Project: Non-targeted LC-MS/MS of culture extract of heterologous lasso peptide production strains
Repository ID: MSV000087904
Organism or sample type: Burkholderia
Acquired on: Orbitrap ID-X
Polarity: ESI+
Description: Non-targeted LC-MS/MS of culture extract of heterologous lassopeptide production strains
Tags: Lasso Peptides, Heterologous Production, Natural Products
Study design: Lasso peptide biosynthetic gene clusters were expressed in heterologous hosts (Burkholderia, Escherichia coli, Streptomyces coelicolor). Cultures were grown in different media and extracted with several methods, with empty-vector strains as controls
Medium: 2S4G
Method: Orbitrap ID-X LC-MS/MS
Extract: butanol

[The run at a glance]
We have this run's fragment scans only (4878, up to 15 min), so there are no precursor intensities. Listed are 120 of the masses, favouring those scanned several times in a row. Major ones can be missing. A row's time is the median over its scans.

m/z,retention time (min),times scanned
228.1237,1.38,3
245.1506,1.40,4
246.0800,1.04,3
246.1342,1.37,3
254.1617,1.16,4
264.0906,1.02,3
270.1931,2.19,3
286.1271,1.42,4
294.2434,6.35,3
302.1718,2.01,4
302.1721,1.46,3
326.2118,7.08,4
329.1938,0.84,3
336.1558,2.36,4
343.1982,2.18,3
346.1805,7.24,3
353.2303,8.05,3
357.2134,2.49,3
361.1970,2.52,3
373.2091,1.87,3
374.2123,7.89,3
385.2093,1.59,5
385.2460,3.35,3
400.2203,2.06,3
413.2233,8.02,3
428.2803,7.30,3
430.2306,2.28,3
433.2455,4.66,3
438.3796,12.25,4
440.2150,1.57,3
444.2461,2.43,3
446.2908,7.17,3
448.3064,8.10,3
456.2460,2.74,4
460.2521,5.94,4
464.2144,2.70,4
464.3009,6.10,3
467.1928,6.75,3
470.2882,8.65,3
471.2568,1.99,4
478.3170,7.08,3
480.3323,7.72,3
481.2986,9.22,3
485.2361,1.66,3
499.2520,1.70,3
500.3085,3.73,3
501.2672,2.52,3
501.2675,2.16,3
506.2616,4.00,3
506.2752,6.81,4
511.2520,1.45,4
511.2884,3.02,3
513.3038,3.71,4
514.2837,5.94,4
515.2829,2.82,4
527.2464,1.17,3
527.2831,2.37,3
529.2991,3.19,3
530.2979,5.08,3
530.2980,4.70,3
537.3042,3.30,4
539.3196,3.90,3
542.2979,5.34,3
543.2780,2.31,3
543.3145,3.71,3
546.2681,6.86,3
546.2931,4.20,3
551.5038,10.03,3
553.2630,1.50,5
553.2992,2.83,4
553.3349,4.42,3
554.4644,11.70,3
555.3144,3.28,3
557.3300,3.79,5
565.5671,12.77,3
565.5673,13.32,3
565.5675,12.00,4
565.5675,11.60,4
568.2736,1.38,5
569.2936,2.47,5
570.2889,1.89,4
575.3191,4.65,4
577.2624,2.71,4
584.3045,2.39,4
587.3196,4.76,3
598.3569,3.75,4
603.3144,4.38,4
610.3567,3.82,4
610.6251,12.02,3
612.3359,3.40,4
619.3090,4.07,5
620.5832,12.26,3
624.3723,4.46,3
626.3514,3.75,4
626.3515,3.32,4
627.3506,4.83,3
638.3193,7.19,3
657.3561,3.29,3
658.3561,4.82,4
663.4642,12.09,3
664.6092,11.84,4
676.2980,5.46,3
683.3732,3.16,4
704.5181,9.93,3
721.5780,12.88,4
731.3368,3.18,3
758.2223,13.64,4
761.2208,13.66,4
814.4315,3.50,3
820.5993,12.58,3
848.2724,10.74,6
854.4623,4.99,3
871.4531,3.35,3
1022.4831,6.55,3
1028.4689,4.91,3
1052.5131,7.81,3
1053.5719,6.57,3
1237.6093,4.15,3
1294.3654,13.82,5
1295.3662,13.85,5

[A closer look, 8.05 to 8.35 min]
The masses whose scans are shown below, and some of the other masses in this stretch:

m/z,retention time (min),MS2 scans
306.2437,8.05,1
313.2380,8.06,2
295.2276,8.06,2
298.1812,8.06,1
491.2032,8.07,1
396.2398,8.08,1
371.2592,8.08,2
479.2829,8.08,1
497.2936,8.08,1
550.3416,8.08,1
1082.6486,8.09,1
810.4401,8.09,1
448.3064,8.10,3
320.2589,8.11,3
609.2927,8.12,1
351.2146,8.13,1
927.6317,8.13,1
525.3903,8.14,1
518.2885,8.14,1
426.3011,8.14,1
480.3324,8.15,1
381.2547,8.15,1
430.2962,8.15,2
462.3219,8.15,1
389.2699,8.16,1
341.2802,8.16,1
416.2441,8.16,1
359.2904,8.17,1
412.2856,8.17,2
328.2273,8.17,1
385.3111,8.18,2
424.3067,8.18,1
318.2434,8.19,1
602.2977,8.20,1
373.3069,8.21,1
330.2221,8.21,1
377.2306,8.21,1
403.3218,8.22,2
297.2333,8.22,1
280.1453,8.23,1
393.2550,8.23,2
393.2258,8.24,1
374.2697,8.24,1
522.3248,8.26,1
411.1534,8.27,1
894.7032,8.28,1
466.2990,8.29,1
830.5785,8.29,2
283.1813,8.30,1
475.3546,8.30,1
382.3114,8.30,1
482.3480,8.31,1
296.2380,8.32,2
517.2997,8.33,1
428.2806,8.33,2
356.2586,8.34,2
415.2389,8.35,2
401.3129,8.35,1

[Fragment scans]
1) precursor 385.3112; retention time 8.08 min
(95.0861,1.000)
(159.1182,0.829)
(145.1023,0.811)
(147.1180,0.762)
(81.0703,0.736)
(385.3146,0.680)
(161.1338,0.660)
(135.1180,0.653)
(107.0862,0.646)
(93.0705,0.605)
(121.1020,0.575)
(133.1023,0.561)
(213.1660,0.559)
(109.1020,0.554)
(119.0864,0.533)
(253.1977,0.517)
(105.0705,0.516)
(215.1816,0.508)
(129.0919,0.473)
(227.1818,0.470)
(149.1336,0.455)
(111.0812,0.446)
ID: By mass alone: 107.0862 C8H11+, 105.0705 C8H9+, 95.0861 C7H11+, 93.0705 C7H9+, 81.0703 C6H9+.

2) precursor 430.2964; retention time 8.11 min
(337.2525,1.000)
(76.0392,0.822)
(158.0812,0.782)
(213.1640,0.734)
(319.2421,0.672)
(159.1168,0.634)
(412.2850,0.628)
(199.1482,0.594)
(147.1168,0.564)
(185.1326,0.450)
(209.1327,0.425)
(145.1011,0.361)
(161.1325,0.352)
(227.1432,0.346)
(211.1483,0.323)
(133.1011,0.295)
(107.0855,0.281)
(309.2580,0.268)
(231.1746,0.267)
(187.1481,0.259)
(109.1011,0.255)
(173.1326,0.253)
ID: [M+H-2H2O]+ of C26H43NO6; probably glycohyocholic acid, CC(CCC(=O)NCC(=O)O)C1CCC2C3C(O)C(O)C4CC(O)CCC4(C)C3CCC12C or a near isomer. Estimated probability 0.83.
Possible structures for C26H43NO6 [M+H-2H2O]+ (probability): glycohyocholic acid, CC(CCC(=O)NCC(=O)O)C1CCC2C3C(O)C(O)C4CC(O)CCC4(C)C3CCC12C: 45% | none of these: 55%

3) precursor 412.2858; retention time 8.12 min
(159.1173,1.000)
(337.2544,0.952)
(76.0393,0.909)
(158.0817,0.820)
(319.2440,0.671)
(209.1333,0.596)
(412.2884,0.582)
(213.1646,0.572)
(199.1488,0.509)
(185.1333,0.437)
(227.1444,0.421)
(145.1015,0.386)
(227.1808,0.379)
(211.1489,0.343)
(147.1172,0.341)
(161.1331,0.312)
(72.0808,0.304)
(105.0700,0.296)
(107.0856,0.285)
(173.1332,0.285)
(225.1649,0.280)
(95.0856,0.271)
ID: Losses from the precursor: C2H5NO2 to 337.2544. By mass alone: 159.1173 C12H15+, 158.0817 C7H12NO3+, 147.1172 C11H15+, 145.1015 C11H13+, 76.0393 C2H6NO2+.

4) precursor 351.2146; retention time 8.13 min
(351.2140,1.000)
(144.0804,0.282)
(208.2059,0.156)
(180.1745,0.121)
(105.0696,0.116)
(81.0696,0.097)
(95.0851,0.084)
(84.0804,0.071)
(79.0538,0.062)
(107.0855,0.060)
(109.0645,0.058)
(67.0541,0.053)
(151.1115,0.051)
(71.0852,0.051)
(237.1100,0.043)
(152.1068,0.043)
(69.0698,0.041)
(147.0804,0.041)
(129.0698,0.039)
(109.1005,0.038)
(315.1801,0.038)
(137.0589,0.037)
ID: By mass alone: 144.0804 C10H10N+, 105.0696 C8H9+, 95.0851 C7H11+, 84.0804 C5H10N+, 81.0696 C6H9+.

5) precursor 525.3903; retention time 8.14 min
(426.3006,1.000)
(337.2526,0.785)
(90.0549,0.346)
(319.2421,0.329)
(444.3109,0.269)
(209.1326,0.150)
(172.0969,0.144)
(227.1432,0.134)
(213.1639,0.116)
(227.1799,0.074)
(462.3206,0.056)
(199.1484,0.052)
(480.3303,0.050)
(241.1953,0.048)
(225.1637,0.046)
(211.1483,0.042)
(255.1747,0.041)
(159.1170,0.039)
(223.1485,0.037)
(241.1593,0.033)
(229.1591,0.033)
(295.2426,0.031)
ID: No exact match. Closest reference: Cholylsarcosine, CC(CCC(=O)N(C)CC(=O)O)C1CCC2C3C(O)CC4CC(O)CCC4(C)C3CC(O)C12C ([M+NH4]+ 497.3585), shifted by +28.0313 (+C2H4). Ion C29H53N2O6+, neutral C29H49NO6. The formula is firmer than the structure.

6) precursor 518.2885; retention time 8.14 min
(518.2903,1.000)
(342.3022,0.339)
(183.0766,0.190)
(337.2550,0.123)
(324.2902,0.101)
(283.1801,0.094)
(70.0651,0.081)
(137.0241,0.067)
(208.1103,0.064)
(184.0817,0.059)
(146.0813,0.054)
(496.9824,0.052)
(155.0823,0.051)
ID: Composition C27H45KNO6+; not identified further. This ion alone may not settle the call.

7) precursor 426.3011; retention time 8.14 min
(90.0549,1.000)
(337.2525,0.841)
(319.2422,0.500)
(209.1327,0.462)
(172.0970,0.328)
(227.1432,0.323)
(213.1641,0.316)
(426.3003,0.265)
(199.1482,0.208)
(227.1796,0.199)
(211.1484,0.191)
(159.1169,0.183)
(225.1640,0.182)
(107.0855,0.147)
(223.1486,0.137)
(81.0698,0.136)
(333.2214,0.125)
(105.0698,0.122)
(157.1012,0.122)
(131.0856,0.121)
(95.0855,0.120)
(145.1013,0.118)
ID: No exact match. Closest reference: Ala-DCA, CC(NC(=O)CCC(C)C1CCC2C3CCC4CC(O)CCC4(C)C3CC(O)C12C)C(=O)O ([M+H-2H2O]+ 428.3159), shifted by -2.0157 (-H2). Ion formula C27H40NO3+. Treat the relationship as a lead only.

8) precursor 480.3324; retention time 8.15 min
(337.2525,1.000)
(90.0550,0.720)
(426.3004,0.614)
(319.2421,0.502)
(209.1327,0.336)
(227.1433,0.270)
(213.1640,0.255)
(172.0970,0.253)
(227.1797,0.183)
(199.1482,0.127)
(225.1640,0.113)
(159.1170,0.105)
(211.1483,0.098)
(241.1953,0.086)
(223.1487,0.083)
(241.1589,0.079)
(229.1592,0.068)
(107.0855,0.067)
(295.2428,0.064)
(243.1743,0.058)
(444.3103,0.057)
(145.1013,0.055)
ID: Neutral formula C27H45NO6 ([M+H]+); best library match Ala-CA, SMILES CC(NC(=O)CCC(C)C1CCC2C3C(O)CC4CC(O)CCC4(C)C3CC(O)C12C)C(=O)O.

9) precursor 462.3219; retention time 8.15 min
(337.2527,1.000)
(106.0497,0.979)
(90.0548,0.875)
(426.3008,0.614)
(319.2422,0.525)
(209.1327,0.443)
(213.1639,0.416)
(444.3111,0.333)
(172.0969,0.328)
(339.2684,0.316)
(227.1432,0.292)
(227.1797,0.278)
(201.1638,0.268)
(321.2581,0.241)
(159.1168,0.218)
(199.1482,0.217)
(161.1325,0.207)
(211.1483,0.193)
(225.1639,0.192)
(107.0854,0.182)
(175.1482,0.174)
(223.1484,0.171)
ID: Composition C27H44NO5+; not identified further. Estimated probability 1.00.

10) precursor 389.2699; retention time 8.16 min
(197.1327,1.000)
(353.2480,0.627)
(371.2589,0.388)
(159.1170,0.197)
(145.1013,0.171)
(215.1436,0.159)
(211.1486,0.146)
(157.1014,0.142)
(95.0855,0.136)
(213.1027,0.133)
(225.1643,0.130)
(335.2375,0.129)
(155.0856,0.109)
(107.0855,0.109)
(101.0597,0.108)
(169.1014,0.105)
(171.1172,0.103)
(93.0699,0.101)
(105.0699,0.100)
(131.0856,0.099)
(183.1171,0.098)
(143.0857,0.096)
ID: Composition C24H37O4+; not identified further. Estimated probability 1.00. Class: Steroids and steroid derivatives.

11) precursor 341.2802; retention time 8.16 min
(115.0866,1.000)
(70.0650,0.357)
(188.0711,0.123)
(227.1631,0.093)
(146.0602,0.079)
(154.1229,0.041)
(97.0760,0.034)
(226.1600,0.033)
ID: Tentatively the lipid FA 14:1 amide of ornithine (C19H36N2O3, [M+H]+). Estimated probability 0.52.

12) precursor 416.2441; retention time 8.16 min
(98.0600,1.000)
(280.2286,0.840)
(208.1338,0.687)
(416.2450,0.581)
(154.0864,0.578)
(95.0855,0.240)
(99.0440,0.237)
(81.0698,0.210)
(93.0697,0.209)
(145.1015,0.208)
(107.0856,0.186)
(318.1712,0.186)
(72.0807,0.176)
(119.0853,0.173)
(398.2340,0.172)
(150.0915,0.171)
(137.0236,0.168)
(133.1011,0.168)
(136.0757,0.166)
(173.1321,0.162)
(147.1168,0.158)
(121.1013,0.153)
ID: Ion formula probably C24H34NO5+. Estimated probability 0.80.

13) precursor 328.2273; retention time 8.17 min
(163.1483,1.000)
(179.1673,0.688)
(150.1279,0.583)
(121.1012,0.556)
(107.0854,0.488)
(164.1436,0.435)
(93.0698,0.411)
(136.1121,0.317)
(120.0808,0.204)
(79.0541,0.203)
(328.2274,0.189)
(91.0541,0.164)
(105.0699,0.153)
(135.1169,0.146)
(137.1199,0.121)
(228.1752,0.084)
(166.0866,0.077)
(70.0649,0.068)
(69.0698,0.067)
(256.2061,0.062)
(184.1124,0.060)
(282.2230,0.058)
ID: Ion C21H30NO2+, likely [M+H]+ of C21H29NO2; structure open. Estimated probability 0.86. Class: Carboxylic acids and derivatives.

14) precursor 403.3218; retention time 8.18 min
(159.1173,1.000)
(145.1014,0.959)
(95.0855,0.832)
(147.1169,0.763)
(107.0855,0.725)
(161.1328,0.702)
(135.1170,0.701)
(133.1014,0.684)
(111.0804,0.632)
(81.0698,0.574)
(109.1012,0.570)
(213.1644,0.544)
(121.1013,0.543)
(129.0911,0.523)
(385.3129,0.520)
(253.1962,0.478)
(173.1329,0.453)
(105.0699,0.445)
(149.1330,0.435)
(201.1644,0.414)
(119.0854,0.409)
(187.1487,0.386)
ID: Composition C26H43O3+; not identified further. Estimated probability 1.00. Class: Steroids and steroid derivatives.

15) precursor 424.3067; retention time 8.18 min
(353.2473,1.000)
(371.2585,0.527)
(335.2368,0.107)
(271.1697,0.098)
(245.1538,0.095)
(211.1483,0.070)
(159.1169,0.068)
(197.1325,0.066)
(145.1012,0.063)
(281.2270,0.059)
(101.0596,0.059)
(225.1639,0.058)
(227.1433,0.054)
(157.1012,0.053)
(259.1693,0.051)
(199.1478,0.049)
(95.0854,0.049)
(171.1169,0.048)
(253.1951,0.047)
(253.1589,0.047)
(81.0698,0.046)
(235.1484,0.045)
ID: Composition C24H42NO5+; not identified further. Estimated probability 1.00.

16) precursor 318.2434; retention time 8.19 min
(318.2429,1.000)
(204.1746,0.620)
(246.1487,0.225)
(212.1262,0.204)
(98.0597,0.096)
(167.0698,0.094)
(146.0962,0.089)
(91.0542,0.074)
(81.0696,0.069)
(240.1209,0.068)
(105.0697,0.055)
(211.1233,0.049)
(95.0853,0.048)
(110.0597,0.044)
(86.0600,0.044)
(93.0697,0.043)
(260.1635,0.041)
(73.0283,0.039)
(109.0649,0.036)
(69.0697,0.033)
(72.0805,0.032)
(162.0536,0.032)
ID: Composition C20H32NO2+; not identified further. Estimated probability 0.92.

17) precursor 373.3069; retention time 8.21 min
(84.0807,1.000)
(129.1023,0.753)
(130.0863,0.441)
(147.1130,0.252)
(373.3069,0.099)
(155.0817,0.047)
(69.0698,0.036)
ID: Ion C20H41N2O4+, likely [M+H]+ of C20H40N2O4; structure open. Estimated probability 1.00.
Possible structures for C20H40N2O4 [M+H]+ (probability): 3-hydroxytetradecanoyl lysine, CCCCCCCCCCCC(O)CC(=O)NC(CCCCN)C(=O)O (in silico): 12% | none of these: 88%

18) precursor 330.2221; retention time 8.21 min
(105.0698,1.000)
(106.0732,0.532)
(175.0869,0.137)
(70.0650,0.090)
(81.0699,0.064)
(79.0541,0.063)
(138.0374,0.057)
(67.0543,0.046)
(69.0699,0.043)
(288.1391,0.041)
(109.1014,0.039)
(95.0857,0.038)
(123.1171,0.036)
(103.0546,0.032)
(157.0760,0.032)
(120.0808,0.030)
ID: Ranked ion formulas (unconfirmed): C16H32N3O2S+ 0.08. By mass alone: 105.0698 C8H9+, 81.0699 C6H9+, 79.0541 C6H7+, 70.0650 C4H8N+.

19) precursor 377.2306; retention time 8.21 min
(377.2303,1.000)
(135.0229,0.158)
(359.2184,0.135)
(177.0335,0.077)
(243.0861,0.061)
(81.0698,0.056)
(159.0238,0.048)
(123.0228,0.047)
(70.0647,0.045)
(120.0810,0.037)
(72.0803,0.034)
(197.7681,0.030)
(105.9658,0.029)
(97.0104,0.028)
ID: By mass alone: 120.0810 C8H10N+, 81.0698 C6H9+, 72.0803 C4H10N+, 70.0647 C4H8N+.

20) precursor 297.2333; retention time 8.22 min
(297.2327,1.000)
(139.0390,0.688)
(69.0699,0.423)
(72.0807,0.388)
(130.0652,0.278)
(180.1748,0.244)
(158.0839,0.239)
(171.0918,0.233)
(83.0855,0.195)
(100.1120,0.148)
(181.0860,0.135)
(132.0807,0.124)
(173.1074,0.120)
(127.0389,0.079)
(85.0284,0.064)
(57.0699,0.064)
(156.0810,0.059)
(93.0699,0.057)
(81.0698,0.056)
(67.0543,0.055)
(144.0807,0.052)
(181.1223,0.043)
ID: By mass alone: 171.0918 C11H11N2+, 130.0652 C9H8N+, 83.0855 C6H11+, 72.0807 C4H10N+, 69.0699 C5H9+.

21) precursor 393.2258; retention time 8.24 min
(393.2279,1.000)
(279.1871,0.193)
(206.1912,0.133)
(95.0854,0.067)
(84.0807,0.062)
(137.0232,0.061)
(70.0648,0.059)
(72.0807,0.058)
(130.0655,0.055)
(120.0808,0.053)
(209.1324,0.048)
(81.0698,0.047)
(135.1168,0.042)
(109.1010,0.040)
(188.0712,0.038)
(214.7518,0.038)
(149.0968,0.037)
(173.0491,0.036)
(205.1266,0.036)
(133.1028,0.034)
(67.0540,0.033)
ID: By mass alone: 130.0655 C9H8N+, 95.0854 C7H11+, 84.0807 C5H10N+, 72.0807 C4H10N+, 70.0648 C4H8N+.

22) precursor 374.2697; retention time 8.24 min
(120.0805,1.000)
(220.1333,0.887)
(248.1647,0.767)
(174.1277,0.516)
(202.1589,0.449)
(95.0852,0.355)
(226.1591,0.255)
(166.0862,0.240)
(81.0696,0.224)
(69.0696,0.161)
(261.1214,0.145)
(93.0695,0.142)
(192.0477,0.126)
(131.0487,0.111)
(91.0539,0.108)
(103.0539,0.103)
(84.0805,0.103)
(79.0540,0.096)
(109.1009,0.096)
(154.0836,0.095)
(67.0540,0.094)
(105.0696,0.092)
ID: Probably FA 14:1 amide of phenylalanine, C23H35NO3, as [M+H]+. Estimated probability 0.82.

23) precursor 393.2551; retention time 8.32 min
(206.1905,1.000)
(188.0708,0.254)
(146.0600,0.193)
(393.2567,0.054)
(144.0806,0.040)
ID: Composition C25H33N2O2+; not identified further. Estimated probability 0.99.

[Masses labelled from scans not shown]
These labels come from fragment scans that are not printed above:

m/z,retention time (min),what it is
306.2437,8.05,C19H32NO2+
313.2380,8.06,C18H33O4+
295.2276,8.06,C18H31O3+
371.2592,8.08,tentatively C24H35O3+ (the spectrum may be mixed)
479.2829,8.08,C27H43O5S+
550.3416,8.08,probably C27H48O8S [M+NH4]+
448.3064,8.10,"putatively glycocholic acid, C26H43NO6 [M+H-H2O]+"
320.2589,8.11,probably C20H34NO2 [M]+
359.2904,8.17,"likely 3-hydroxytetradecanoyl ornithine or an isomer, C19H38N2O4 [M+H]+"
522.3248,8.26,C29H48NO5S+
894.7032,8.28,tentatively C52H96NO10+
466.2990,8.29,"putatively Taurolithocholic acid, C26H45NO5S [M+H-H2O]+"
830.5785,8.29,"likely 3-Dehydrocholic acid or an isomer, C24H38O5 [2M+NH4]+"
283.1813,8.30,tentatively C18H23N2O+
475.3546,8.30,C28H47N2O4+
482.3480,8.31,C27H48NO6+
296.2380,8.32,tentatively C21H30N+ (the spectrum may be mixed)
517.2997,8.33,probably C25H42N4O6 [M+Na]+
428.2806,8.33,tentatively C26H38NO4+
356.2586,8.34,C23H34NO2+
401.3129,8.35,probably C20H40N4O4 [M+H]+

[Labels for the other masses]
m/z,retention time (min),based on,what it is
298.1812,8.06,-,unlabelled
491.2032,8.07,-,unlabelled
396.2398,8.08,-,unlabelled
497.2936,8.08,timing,probably [M+H-2H2O]+ of the molecule that gives 550.3416 (C27H48O8S)
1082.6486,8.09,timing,probably [2M+NH4]+ of the molecule that gives 550.3416 (C27H48O8S)
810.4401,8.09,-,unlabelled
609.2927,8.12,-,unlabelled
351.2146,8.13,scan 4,unlabelled
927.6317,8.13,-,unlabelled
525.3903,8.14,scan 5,probably C29H49NO6 [M+NH4]+
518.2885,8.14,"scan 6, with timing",probably [M+K]+ of the molecule that gives 480.3324 (putatively Ala-CA)
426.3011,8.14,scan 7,C27H40NO3+
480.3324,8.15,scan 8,"putatively Ala-CA, C27H45NO6 [M+H]+"
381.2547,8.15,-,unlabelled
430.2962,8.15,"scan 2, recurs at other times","likely glycohyocholic acid or an isomer, C26H43NO6 [M+H-2H2O]+ (perhaps background, or a peak's tail)"
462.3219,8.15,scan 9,C27H44NO5+
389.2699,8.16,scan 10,C24H37O4+
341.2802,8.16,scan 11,"tentatively FA 14:1 amide of ornithine, C19H36N2O3 [M+H]+"
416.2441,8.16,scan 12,tentatively C24H34NO5+
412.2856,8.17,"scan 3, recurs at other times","unlabelled (perhaps background, or a peak's tail)"
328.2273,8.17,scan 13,probably C21H29NO2 [M+H]+
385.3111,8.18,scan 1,unlabelled
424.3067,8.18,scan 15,C24H42NO5+
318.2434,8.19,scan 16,C20H32NO2+
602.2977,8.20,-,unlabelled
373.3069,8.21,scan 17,probably C20H40N2O4 [M+H]+
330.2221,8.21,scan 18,unlabelled
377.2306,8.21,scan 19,unlabelled
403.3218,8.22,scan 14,C26H43O3+
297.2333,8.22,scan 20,unlabelled
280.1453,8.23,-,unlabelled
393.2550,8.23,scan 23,C25H33N2O2+
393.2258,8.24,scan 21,unlabelled
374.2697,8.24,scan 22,"likely FA 14:1 amide of phenylalanine, C23H35NO3 [M+H]+"
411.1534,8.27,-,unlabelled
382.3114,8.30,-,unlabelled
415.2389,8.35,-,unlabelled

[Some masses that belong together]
- At 8.08 min, 3 masses probably come from one molecule, C27H48O8S: 550.3416 [M+NH4]+, 497.2936 [M+H-2H2O]+ and 1082.6486 [2M+NH4]+.
- At 8.15 min, 2 masses probably come from one molecule, putatively Ala-CA (C27H45NO6): 480.3324 [M+H]+ and 518.2885 [M+K]+.